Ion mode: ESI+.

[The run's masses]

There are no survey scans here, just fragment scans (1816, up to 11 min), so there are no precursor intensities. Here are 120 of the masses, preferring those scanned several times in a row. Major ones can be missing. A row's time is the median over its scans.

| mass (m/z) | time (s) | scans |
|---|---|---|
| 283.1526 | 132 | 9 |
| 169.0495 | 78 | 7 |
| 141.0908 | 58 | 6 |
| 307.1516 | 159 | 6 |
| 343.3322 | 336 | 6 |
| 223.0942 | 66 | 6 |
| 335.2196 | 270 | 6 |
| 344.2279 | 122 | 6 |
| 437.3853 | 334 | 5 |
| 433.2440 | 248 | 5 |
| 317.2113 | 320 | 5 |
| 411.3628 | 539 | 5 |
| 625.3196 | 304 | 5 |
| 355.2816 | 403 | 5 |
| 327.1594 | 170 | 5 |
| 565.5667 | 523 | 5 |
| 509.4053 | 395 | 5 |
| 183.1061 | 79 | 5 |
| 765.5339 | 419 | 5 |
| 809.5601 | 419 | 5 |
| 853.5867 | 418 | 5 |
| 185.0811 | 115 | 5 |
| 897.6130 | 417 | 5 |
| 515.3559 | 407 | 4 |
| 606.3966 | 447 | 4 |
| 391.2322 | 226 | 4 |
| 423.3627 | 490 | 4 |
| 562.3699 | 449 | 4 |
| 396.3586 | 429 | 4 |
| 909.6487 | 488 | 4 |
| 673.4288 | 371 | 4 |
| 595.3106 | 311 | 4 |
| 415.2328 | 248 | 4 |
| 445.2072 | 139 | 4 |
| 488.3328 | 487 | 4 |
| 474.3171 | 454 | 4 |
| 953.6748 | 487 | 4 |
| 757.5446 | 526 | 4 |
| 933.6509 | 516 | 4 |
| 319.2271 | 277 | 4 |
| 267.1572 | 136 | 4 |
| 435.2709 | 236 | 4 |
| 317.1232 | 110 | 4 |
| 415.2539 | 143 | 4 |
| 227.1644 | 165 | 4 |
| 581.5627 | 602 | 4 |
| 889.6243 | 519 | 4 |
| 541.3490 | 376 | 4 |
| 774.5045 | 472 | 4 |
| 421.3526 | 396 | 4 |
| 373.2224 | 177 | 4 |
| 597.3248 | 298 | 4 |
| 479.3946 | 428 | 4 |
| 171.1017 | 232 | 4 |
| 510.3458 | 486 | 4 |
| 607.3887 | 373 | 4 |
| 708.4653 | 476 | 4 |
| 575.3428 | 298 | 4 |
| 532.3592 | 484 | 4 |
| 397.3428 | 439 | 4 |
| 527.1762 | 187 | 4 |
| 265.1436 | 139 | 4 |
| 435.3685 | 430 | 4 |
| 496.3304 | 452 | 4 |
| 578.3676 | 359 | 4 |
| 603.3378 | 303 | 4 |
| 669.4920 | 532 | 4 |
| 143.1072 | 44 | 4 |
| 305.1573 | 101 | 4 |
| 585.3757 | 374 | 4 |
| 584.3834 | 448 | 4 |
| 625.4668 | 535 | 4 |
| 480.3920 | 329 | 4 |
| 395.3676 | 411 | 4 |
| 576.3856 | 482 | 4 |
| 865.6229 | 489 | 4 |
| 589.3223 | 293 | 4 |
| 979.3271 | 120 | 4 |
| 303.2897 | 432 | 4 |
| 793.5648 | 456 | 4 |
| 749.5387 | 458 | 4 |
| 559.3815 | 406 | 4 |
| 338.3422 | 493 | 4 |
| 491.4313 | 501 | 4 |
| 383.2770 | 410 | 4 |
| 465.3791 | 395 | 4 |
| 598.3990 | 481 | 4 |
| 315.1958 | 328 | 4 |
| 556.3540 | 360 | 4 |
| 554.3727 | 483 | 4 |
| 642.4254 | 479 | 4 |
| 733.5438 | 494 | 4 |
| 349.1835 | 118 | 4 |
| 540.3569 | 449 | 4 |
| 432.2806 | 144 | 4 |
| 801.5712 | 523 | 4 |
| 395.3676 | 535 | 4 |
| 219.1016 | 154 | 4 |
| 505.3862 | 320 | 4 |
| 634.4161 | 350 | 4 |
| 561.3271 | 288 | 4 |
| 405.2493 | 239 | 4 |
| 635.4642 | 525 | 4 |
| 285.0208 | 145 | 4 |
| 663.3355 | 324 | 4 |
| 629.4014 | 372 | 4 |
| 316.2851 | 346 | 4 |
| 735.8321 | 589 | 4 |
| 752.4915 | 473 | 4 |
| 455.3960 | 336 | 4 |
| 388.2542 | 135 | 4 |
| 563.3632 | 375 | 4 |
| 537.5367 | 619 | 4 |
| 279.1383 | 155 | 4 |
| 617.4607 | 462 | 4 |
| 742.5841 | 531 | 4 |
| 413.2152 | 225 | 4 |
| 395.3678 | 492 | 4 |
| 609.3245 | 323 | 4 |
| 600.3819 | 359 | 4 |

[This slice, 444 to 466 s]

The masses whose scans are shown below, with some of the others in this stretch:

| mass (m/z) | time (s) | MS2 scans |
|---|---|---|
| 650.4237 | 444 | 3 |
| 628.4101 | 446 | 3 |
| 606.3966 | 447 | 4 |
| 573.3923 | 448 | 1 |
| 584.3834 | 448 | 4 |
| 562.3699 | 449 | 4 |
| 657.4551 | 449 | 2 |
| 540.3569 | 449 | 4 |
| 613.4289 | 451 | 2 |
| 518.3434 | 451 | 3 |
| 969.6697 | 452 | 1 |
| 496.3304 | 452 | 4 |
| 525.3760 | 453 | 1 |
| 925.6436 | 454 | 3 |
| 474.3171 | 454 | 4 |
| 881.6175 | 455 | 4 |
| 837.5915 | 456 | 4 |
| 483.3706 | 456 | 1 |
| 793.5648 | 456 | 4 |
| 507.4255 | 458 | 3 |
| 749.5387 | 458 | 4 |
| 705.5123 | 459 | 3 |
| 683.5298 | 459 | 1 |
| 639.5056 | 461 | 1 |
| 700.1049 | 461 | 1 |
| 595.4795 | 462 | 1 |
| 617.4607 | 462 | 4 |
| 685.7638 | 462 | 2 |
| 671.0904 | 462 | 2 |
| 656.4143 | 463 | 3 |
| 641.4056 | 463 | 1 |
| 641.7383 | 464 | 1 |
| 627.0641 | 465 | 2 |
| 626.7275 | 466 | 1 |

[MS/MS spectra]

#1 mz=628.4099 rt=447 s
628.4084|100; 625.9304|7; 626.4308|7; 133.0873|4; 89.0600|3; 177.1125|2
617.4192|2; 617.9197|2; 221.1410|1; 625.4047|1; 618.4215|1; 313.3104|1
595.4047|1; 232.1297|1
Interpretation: Ion formula probably C30H62NO10S+. A better scan would help confirm this.

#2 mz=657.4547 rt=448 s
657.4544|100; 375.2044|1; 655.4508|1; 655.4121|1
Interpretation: Ion formula probably C34H66NaO10+. A better scan would help confirm this.

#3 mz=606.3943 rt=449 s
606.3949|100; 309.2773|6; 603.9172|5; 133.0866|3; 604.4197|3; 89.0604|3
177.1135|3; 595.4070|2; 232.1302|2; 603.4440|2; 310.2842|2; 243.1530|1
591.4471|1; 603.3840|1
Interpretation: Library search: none. Formula: undetermined. Small ions: 133.0866 C6H13O3+, 89.0604 C4H9O2+. Possible markers: 133.0866 (polyethylene glycol unit), 89.0604 (polyethylene glycol unit).

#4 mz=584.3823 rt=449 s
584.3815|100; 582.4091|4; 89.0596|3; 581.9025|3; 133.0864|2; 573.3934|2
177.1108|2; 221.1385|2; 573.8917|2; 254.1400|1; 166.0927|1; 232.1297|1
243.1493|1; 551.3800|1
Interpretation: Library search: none. Formula: undetermined. Small ions: 133.0864 C6H13O3+, 89.0596 C4H9O2+. Possible markers: 133.0864 (polyethylene glycol unit), 89.0596 (polyethylene glycol unit).

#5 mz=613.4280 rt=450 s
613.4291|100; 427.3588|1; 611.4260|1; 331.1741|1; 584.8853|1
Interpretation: Ion C32H62NaO9+, likely [M+Na]+ of C32H62O9; structure open. Confidence 0.84. Class: Fatty Acyls. A better scan would help confirm this.
Candidates for C32H62O9 [M+Na]+, with the chance of each:
  CCCCCCCCC=CCCCCCCCC(=O)OCCOCCOCCOCCOCCOCCOCCO (in silico) 0.16
  other 0.84

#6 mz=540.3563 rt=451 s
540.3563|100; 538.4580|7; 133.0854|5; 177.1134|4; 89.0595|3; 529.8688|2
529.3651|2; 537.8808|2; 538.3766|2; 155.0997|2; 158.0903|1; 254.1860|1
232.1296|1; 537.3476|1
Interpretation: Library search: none. Formula: undetermined. Small ions: 89.0595 C4H9O2+. Possible markers: 89.0595 (polyethylene glycol unit).

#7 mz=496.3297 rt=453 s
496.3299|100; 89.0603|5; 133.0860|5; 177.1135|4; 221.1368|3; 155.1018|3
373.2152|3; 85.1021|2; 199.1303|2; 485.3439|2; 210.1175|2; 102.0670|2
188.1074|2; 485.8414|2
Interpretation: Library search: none. Formula: undetermined. Small ions: 133.0860 C6H13O3+, 89.0603 C4H9O2+. Possible markers: 133.0860 (polyethylene glycol unit), 89.0603 (polyethylene glycol unit).

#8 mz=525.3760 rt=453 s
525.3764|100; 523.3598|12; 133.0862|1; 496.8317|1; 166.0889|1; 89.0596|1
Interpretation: Ion C28H54NaO7+, likely [M+Na]+ of C28H54O7; structure open.

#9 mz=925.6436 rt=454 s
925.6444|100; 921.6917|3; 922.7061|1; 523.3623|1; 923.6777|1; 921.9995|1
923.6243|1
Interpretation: Ion formula probably C46H94NaO16+. This ion alone may not settle the call.

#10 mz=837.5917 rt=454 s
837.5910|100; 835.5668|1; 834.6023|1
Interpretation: Ion formula probably C42H86NaO14+. This ion alone may not settle the call.

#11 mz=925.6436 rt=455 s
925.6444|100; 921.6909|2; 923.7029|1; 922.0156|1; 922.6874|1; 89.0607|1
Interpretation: Ion formula probably C46H94NaO16+. This ion alone may not settle the call.

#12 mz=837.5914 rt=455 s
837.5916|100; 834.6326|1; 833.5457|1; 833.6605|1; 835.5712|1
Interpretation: Ion formula probably C42H86NaO14+. This ion alone may not settle the call.

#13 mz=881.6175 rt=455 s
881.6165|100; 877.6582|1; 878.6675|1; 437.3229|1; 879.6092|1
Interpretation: Ion formula probably C44H90NaO15+. This ion alone may not settle the call.

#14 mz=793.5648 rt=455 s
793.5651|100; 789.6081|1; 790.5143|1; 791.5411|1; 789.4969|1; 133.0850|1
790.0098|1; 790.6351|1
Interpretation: Ion formula probably C40H82NaO13+. This ion alone may not settle the call.

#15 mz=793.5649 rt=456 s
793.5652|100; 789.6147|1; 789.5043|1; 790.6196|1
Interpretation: Ion formula probably C40H82NaO13+. This ion alone may not settle the call.

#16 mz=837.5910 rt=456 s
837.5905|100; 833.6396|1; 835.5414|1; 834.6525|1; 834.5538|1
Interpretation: Ion formula probably C42H86NaO14+. This ion alone may not settle the call.

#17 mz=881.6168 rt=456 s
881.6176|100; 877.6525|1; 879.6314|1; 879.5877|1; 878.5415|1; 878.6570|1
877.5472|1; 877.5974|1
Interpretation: Ion formula probably C44H90NaO15+. This ion alone may not settle the call.

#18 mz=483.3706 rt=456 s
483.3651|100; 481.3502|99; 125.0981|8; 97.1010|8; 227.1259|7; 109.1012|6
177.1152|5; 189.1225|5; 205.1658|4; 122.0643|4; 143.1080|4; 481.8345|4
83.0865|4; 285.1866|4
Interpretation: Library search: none. Formula: undetermined. Small ions: 109.1012 C8H13+, 97.1010 C7H13+.

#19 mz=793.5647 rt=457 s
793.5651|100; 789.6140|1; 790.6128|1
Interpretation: Ion formula probably C40H82NaO13+. This ion alone may not settle the call.

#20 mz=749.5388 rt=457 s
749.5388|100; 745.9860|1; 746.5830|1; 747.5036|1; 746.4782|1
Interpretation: Ion formula probably C38H78NaO12+. This ion alone may not settle the call.

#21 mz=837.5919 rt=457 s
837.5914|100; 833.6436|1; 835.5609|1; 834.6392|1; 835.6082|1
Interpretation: Ion formula probably C42H86NaO14+. This ion alone may not settle the call.

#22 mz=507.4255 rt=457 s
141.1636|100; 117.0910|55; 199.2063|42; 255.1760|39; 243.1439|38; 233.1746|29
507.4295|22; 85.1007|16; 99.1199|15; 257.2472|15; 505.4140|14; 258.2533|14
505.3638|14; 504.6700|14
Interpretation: Ion C28H59O7+, likely [M+H]+ of C28H58O7; structure open. A better scan would help confirm this. Confidence 0.77.
Candidates for C28H58O7 [M+H]+, with the chance of each:
  CCCCCCCCCCOCC(C)OCC(C)OCC(C)OCC(C)OCC(C)OCC(C)O (in silico) 0.10
  other 0.90

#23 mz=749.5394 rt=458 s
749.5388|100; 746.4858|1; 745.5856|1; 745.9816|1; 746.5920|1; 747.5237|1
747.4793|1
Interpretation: Ion formula probably C38H78NaO12+. This ion alone may not settle the call.

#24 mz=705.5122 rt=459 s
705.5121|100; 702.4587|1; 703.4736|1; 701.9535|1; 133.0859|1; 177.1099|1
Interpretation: Ion formula probably C36H74NaO11+. This ion alone may not settle the call.

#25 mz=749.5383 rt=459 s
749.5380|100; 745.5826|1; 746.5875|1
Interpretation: Ion formula probably C38H78NaO12+. This ion alone may not settle the call.

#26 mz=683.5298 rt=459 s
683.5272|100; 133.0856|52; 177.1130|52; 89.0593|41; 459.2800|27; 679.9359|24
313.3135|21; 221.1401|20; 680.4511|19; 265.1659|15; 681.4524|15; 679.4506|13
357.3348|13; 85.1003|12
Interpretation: Assigned ions: 459.2800 C20H43O11+, 177.1130 C8H17O4+, 133.0856 C6H13O3+, 89.0593 C4H9O2+. Ion C36H75O11+, likely [M+H]+ of C36H74O11; structure open.

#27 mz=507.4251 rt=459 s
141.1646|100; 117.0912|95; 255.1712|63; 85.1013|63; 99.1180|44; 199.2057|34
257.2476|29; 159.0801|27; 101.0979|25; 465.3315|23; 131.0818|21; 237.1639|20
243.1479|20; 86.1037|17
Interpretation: Ion C28H59O7+, likely [M+H]+ of C28H58O7; structure open. A better scan would help confirm this. Confidence 0.71.

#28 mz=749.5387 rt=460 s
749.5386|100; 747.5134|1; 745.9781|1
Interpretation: Ion formula probably C38H78NaO12+. This ion alone may not settle the call.

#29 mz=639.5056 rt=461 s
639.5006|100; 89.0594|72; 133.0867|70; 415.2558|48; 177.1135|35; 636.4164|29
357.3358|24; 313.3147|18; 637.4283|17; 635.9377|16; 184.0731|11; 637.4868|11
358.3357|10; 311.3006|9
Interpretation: Fragment formulas: 415.2558 C18H39O10+, 357.3358 C22H45O3+. Ion formula probably C34H71O10+. Confidence 0.58.
Candidates for C34H70O10 [M+H]+, with the chance of each:
  CCCCCCCCCCCCCCCCOCCOCCOCCOCCOCCOCCOCCOCCOCCO 0.10
  other 0.90

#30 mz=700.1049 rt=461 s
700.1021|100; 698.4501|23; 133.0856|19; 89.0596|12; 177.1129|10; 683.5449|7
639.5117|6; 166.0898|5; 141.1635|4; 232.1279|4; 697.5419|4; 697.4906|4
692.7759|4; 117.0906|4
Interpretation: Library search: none. Formula: undetermined. Small ions: 141.1635 C10H21+, 89.0596 C4H9O2+. Possible markers: 89.0596 (polyethylene glycol unit).

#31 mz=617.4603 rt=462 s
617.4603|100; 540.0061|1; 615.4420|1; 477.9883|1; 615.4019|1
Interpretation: Ion formula probably C32H66NaO9+. This ion alone may not settle the call.

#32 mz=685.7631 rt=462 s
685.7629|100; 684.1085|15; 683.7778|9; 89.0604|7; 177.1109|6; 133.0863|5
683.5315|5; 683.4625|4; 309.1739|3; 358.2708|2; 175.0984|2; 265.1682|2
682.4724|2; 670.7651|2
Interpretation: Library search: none. Formula: undetermined. Small ions: 133.0863 C6H13O3+, 89.0604 C4H9O2+. Possible markers: 133.0863 (polyethylene glycol unit), 89.0604 (polyethylene glycol unit).

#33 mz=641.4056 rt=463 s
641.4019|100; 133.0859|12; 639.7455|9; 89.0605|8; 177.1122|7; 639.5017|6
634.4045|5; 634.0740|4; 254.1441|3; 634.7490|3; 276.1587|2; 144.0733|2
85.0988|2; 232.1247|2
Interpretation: Ion formula probably C36H58NaO8+. A better scan would help confirm this.

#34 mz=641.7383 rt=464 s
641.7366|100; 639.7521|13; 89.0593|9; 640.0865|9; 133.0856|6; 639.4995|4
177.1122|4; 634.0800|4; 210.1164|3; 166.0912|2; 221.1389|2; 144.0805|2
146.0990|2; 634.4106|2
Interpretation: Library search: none. Formula: undetermined. Small ions: 144.0805 C10H10N+, 89.0593 C4H9O2+. Possible markers: 89.0593 (polyethylene glycol unit).

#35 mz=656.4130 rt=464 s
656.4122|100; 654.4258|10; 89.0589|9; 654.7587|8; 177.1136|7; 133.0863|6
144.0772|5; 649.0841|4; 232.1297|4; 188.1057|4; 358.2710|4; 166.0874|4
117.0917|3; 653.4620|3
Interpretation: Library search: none. Formula: undetermined. Small ions: 133.0863 C6H13O3+, 117.0917 C6H13O2+. Possible markers: 133.0863 (polyethylene glycol unit).

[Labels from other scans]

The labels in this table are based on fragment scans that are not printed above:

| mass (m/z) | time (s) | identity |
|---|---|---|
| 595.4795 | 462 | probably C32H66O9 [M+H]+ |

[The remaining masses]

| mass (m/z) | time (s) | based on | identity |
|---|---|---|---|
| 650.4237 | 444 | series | likely an ethoxylated polymer, in a series with steps of C2H4O |
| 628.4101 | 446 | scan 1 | tentatively C30H62NO10S+, in a PEG-type series, so probably a contaminant |
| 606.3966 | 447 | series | likely an ethoxylated polymer, in a series with steps of C2H4O |
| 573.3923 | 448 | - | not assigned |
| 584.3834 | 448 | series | likely an ethoxylated polymer, in a series with steps of C2H4O |
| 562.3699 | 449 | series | likely an ethoxylated polymer, in a series with steps of C2H4O |
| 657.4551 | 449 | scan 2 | tentatively C34H66NaO10+ |
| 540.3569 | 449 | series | likely an ethoxylated polymer, in a series with steps of C2H4O |
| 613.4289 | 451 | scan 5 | probably C32H62O9 [M+Na]+ |
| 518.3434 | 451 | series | likely an ethoxylated polymer, in a series with steps of C2H4O |
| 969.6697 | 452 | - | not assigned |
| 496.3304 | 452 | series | likely an ethoxylated polymer, in a series with steps of C2H4O |
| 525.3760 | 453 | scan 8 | probably C28H54O7 [M+Na]+ |
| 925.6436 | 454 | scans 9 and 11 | tentatively C46H94NaO16+ |
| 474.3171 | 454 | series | likely an ethoxylated polymer, in a series with steps of C2H4O |
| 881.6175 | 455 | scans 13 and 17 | tentatively C44H90NaO15+ |
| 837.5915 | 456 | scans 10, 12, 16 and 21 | tentatively C42H86NaO14+ |
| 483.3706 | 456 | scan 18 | not assigned |
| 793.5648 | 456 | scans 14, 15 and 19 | tentatively C40H82NaO13+ |
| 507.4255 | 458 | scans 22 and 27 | probably C28H58O7 [M+H]+ |
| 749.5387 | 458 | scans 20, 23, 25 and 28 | tentatively C38H78NaO12+ |
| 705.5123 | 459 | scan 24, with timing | probably [M+Na]+ of the molecule that gives 683.5298 (C36H74O11) |
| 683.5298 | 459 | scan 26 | probably C36H74O11 [M+H]+ |
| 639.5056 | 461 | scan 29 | tentatively C34H71O10+ |
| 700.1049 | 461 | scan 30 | not assigned |
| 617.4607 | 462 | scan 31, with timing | probably [M+Na]+ of the molecule that gives 595.4795 (C32H66O9) |
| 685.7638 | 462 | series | likely an ethoxylated polymer, in a series with steps of C2H4O |
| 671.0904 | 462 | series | likely an ethoxylated polymer, in a series with steps of C2H4O |
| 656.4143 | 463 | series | likely an ethoxylated polymer, in a series with steps of C2H4O |
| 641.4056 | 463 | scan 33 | tentatively C36H58NaO8+ |
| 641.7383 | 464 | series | likely an ethoxylated polymer, in a series with steps of C2H4O |
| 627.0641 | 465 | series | likely an ethoxylated polymer, in a series with steps of C2H4O |
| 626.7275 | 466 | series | likely an ethoxylated polymer, in a series with steps of C2H4O |

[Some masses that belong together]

- At 459 s, 2 masses probably come from one molecule, C36H74O11: 683.5298 [M+H]+ and 705.5123 [M+Na]+.
- At 462 s, 2 masses probably come from one molecule, C32H66O9: 595.4795 [M+H]+ and 617.4607 [M+Na]+.